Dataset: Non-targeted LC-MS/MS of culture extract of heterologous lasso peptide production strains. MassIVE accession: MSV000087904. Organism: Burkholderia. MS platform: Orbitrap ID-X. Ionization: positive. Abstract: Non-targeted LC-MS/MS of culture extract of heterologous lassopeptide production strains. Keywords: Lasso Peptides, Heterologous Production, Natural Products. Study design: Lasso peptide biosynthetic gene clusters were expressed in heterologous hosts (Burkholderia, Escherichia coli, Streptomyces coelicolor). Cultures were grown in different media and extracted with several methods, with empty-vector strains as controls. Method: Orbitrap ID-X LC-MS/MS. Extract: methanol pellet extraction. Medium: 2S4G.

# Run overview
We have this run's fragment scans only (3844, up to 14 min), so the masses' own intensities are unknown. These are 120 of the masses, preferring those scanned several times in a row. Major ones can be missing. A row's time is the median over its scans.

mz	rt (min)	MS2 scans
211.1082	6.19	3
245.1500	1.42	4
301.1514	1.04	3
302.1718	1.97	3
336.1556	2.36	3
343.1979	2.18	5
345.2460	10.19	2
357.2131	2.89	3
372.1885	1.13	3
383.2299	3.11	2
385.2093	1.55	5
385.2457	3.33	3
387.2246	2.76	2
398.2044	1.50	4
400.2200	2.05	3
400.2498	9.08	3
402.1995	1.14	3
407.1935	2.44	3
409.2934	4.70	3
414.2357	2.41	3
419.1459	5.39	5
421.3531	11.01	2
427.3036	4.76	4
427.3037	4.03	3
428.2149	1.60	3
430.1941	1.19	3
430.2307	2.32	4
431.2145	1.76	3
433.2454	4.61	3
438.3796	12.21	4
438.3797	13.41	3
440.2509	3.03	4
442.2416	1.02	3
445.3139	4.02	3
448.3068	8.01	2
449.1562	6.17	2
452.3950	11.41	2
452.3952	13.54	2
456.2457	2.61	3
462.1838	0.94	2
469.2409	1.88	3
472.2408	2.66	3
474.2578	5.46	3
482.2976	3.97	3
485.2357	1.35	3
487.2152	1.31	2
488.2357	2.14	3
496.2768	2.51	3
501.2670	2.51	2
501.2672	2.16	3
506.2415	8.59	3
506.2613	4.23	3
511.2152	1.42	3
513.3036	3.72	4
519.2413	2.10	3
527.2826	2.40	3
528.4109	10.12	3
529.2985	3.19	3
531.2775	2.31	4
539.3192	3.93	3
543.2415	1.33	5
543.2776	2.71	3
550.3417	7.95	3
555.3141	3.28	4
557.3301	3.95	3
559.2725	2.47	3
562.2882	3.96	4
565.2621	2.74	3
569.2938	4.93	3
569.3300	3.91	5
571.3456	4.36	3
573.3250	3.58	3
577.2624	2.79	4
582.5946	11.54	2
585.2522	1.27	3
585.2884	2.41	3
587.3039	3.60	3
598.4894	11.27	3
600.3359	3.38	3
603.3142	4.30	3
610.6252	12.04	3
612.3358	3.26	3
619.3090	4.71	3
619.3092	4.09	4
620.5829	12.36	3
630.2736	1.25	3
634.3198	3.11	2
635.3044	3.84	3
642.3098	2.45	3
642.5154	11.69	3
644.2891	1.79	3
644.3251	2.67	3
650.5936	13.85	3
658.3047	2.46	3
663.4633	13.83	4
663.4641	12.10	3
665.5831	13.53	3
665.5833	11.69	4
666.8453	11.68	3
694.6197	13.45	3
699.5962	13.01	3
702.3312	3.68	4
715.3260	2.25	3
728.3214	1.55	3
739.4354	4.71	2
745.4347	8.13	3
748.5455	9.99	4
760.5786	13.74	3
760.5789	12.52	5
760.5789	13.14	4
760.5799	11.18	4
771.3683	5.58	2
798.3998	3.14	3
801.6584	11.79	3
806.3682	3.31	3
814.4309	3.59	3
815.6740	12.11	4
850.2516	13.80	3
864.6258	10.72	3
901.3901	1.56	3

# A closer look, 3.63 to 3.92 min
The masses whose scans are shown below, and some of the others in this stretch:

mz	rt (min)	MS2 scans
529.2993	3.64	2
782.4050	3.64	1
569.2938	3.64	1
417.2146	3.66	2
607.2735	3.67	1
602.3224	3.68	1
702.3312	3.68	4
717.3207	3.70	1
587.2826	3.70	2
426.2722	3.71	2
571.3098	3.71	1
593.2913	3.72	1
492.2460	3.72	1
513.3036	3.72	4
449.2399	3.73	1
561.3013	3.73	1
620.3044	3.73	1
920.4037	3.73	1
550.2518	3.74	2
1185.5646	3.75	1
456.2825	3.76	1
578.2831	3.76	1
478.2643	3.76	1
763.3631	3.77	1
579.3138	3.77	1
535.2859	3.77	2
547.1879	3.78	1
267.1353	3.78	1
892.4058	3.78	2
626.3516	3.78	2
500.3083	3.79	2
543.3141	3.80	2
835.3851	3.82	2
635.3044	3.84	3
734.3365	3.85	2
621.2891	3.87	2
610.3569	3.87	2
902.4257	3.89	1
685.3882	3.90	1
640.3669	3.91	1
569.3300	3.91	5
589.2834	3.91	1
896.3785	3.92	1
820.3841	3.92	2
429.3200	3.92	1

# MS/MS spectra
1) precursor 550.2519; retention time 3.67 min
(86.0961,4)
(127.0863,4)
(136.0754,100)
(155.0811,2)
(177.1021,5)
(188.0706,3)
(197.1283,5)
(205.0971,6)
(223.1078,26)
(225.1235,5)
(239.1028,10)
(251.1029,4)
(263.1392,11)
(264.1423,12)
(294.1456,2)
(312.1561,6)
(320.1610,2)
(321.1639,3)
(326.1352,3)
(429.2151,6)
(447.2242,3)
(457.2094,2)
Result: Ion C25H36N5O9+, likely [M+H]+ of C25H35N5O9; structure open. Estimated probability 0.97. Likely class: Polypeptides.
Chance of each structure for C25H35N5O9 [M+H]+:
- CC(C)CC(NC(=O)C1CCC(=O)N1)C(=O)NC(CO)C(=O)NC(Cc1ccc(O)cc1)C(=O)NCC(=O)O (in silico) 0.12
- CCC(C)C(NC(=O)C1CCC(=O)N1)C(=O)NC(CO)C(=O)NC(Cc1ccc(O)cc1)C(=O)NCC(=O)O (in silico) 0.04
- something else 0.84

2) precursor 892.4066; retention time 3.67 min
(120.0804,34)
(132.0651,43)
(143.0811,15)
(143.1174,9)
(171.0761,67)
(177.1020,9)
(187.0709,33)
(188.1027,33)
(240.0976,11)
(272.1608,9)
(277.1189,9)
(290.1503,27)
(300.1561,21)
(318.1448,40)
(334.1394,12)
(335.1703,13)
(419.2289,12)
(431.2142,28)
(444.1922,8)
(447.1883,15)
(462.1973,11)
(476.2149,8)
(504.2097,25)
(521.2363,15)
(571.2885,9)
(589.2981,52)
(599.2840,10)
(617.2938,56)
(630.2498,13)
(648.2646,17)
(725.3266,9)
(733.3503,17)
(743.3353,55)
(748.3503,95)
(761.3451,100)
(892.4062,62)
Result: Tentative composition C37H59N9NaO15+. This ion alone may not settle the call. Estimated probability 0.51.

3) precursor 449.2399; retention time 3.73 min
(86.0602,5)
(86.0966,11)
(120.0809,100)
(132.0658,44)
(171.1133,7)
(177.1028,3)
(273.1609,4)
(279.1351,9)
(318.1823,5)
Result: Ion C22H33N4O6+, likely [M+H]+ of C22H32N4O6; structure open. Estimated probability 1.00. Likely class: Carboxylic acids and derivatives.
Chance of each structure for C22H32N4O6 [M+H]+:
- CC(C)CC(N)C(=O)NCC(=O)NC(Cc1ccccc1)C(=O)N1CC(O)CC1C(=O)O (in silico) 0.17
- something else 0.83

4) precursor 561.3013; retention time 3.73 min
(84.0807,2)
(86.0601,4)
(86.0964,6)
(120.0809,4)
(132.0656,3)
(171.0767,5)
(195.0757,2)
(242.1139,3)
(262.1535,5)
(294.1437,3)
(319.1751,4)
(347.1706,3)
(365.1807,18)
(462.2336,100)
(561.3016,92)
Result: Fragment formulas: 171.0767 C7H11N2O3+, 86.0964 C5H12N+. Ion C25H42N6NaO7+, likely [M+Na]+ of C25H42N6O7; structure open. Estimated probability 0.96. Likely class: Polypeptides.
Chance of each structure for C25H42N6O7 [M+Na]+:
- CCC(C)C(NC(=O)C1CCCN1C(=O)CN)C(=O)NCC(=O)N1CCCC1C(=O)NC(C(=O)O)C(C)C 0.12
- CC(C)CC(NC(=O)C1CCCN1C(=O)CN)C(=O)NCC(=O)N1CCCC1C(=O)NC(C(=O)O)C(C)C (in silico) 0.03
- something else 0.85

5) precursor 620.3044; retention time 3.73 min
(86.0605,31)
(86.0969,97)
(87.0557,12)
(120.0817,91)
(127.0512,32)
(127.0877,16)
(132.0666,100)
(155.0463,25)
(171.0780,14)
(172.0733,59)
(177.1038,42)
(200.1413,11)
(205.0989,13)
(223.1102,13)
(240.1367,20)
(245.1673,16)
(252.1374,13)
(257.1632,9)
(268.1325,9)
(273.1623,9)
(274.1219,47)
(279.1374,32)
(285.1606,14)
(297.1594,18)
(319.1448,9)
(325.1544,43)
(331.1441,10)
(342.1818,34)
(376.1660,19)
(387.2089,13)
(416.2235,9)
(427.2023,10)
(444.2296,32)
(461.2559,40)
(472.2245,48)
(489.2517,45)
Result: Assigned product ions: 325.1544 C19H21N2O3+, 274.1219 C19H16NO+, 120.0817 C8H10N+, 86.0969 C5H12N+. Ion C28H42N7O9+, likely [M+H]+ of C28H41N7O9; structure open. Estimated probability 1.00.

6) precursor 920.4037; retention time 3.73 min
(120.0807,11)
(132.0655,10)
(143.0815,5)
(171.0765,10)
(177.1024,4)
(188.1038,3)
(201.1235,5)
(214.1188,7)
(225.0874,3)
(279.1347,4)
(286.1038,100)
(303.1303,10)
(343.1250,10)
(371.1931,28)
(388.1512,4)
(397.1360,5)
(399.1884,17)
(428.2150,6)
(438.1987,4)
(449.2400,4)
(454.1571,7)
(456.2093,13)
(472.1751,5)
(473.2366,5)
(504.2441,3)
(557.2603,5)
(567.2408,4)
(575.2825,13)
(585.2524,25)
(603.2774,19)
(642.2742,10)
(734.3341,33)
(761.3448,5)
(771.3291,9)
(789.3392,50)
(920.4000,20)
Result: Small ions: 171.0765 C7H11N2O3+, 132.0655 C5H10NO3+, 120.0807 C8H10N+. Formula: undetermined. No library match.

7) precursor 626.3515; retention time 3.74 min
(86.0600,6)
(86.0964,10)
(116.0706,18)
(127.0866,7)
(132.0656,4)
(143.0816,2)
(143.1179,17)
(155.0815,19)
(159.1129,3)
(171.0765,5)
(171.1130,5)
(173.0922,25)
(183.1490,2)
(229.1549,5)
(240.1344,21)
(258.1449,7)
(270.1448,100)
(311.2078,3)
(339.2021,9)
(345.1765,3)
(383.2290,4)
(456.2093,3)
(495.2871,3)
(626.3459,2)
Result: Assigned ions: 270.1448 C12H20N3O4+, 240.1344 C11H18N3O3+, 173.0922 C7H13N2O3+. Ion C28H48N7O9+, likely [M+H]+ of C28H47N7O9; structure open. Estimated probability 0.75. Likely class: Polypeptides.

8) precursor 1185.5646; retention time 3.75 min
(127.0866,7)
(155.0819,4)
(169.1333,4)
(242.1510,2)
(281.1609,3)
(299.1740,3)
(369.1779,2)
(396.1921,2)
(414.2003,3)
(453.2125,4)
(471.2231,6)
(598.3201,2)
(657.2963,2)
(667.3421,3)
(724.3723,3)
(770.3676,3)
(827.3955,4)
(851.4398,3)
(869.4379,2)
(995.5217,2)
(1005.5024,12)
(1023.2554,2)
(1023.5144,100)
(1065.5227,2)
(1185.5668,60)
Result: Mass differences fit C6H12O6 to 1005.5024. Small ions: 127.0866 C6H11N2O+. Formula: undetermined. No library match.

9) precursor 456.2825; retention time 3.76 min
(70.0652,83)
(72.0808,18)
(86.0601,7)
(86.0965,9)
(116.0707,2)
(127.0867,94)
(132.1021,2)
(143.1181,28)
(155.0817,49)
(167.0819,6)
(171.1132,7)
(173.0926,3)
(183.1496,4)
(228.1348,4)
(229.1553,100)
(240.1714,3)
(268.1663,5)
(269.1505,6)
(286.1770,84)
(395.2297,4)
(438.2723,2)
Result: [M+H]+ of C21H37N5O6; a weak lead is CCC(C)C(NC(=O)CNC(=O)C(CC(C)C)NC(=O)C1CCCN1C(=O)CN)C(=O)O or something close to it. Estimated probability 0.51.

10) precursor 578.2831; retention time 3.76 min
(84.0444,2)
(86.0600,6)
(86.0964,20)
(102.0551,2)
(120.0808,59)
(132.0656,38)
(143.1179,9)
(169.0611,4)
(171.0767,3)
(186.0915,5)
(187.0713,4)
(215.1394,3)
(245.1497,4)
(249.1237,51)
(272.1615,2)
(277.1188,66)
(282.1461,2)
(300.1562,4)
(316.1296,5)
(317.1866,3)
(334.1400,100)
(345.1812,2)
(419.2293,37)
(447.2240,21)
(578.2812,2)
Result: Assigned product ions: 334.1400 C16H20N3O5+, 277.1188 C14H17N2O4+, 120.0808 C8H10N+. Tentative composition C27H40N5O9+. Estimated probability 0.88.

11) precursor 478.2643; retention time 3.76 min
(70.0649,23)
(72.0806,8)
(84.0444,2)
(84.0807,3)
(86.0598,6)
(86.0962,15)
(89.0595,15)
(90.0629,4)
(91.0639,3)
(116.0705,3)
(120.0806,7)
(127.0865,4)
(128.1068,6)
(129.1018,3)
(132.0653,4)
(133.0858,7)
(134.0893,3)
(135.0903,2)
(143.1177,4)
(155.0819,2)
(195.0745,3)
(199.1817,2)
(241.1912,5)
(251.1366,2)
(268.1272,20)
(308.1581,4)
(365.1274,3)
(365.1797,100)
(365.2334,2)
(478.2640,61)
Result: Appears at about the same time as scan 9, and the two masses fit one molecule, C21H37N5O6, as [M+H]+ there and [M+Na]+ here. The ion is then C21H37N5NaO6+.

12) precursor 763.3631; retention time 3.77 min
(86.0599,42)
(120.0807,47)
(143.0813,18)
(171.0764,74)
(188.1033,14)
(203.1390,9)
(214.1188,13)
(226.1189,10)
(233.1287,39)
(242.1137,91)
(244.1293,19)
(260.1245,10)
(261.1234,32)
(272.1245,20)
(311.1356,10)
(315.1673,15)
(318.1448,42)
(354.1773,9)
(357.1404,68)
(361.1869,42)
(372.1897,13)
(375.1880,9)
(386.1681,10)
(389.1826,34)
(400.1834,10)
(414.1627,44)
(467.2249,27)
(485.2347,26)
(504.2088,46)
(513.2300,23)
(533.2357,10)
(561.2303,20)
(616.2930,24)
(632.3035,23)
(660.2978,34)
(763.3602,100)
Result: Small ions: 171.0764 C7H11N2O3+, 143.0813 C6H11N2O2+, 120.0807 C8H10N+, 86.0599 C4H8NO+. Often a marker: 120.0807 (phenylalanine immonium); isomers are possible. Formula: undetermined. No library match.

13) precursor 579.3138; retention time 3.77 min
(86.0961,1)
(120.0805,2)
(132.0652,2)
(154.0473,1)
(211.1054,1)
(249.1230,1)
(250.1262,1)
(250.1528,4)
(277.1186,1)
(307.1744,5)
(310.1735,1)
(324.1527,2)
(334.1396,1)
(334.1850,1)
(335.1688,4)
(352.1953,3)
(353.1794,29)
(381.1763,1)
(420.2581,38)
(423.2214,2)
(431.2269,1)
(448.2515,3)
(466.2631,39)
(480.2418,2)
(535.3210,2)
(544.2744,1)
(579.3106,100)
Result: Tentative composition C25H44N6NaO8+. This ion alone may not settle the call. Estimated probability 0.53.

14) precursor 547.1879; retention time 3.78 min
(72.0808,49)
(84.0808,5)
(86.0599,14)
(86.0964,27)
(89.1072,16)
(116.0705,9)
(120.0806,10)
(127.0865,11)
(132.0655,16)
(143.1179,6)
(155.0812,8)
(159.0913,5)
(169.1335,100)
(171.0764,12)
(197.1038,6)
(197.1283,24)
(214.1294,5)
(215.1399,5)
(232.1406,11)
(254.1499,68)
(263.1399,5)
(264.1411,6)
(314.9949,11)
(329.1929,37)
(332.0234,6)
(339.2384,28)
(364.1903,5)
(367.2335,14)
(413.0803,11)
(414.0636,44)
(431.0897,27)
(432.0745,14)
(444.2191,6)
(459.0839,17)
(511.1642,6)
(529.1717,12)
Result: Small ions: 169.1335 C9H17N2O+, 132.0655 C5H10NO3+, 89.1072 C4H13N2+, 86.0964 C5H12N+, 72.0808 C4H10N+. Often a marker: 86.0964 (leucine or isoleucine immonium); isomers are possible. Formula: undetermined. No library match.

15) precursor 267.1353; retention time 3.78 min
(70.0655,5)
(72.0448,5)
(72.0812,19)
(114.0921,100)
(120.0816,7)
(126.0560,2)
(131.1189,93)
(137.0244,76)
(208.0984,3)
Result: Ion C13H19N2O4+, likely [M+H]+ of C13H18N2O4; structure open. Estimated probability 0.99. Likely class: Benzene and substituted derivatives.
Chance of each structure for C13H18N2O4 [M+H]+:
- CC(=O)NCCCCNC(=O)c1cccc(O)c1O (in silico) 0.21
- something else 0.79

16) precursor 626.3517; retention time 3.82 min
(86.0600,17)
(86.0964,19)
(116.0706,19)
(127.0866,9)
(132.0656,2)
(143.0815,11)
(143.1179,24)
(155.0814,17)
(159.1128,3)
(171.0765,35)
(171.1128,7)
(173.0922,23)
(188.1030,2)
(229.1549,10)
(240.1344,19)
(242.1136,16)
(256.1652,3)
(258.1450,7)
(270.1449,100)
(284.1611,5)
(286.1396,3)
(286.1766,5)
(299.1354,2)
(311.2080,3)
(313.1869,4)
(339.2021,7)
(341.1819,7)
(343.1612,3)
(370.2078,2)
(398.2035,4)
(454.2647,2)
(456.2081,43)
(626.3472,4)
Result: Ion C28H48N7O9+, likely [M+H]+ of C28H47N7O9; structure open. Estimated probability 0.72. Likely class: Polypeptides.

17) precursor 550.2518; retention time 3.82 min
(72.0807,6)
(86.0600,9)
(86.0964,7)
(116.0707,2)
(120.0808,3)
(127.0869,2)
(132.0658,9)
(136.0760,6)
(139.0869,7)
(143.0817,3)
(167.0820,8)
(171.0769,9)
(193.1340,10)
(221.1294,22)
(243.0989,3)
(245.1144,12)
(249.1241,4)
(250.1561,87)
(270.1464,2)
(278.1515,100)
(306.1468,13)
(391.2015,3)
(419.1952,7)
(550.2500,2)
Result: Ion C25H36N5O9+, likely [M+H]+ of C25H35N5O9; structure open. A better scan would help confirm this. Estimated probability 0.74.

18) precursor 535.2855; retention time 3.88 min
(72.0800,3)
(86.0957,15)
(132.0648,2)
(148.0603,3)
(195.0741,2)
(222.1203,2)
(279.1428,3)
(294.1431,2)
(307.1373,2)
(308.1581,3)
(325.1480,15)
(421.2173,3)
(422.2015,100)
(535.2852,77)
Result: Tentative composition C23H40N6NaO7+. Estimated probability 0.51.

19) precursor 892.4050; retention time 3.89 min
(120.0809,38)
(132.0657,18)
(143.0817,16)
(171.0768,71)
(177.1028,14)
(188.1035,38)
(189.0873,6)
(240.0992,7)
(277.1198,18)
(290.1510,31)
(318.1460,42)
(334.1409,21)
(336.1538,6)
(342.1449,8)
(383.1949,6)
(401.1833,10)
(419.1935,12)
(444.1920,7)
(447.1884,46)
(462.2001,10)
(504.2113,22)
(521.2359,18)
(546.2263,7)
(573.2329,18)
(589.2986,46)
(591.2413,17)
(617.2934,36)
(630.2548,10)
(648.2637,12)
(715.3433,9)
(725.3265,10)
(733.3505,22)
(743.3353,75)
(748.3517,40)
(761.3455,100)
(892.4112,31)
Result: Small ions: 171.0768 C7H11N2O3+, 143.0817 C6H11N2O2+, 132.0657 C5H10NO3+, 120.0809 C8H10N+. Often a marker: 120.0809 (phenylalanine immonium); isomers are possible. Formula: undetermined. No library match.

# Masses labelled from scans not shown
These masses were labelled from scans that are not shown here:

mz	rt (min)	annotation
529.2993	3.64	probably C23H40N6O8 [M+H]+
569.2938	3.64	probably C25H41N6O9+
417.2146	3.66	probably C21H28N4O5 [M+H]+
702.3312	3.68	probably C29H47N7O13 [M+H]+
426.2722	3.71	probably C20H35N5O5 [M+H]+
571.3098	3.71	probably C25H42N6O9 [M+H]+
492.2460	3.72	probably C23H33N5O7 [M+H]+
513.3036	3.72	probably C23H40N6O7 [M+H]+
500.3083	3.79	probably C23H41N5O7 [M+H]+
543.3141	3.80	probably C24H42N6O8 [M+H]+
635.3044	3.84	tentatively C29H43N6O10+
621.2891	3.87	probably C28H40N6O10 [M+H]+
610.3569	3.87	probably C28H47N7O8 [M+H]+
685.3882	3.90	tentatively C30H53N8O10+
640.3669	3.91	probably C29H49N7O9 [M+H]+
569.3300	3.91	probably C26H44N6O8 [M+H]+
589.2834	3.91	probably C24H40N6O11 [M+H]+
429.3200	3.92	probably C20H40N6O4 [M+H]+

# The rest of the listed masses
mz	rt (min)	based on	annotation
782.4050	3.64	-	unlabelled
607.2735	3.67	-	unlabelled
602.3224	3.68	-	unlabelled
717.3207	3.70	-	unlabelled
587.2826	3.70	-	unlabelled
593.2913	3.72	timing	probably [M+Na]+ of the molecule that gives 571.3098 (C25H42N6O9)
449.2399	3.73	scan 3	probably C22H32N4O6 [M+H]+
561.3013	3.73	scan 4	probably C25H42N6O7 [M+Na]+
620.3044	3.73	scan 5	probably C28H41N7O9 [M+H]+
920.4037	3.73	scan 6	unlabelled
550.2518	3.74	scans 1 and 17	probably C25H35N5O9 [M+H]+
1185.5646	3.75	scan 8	unlabelled
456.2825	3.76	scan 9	tentatively CCC(C)C(NC(=O)CNC(=O)C(CC(C)C)NC(=O)C1CCCN1C(=O)CN)C(=O)O or an isomer, C21H37N5O6 [M+H]+
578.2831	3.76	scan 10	tentatively C27H40N5O9+
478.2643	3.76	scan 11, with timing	probably [M+Na]+ of the molecule that gives 456.2825 (C21H37N5O6)
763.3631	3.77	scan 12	unlabelled
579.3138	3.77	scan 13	tentatively C25H44N6NaO8+
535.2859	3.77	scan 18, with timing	probably [M+Na]+ of the molecule that gives 513.3036 (C23H40N6O7)
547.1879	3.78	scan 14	unlabelled
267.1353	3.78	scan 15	probably C13H18N2O4 [M+H]+
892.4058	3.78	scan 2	tentatively C37H59N9NaO15+
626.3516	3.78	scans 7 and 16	probably C28H47N7O9 [M+H]+
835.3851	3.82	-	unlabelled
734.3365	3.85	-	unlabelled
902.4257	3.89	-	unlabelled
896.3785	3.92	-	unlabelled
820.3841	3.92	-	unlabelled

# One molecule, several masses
- At 3.71 min, 2 masses probably come from one molecule, C25H42N6O9: 571.3098 [M+H]+ and 593.2913 [M+Na]+.
- At 3.72 min, 2 masses probably come from one molecule, C23H40N6O7: 513.3036 [M+H]+ and 535.2859 [M+Na]+.
- At 3.76 min, 2 masses probably come from one molecule, tentatively CCC(C)C(NC(=O)CNC(=O)C(CC(C)C)NC(=O)C1CCCN1C(=O)CN)C(=O)O or an isomer (C21H37N5O6): 456.2825 [M+H]+ and 478.2643 [M+Na]+.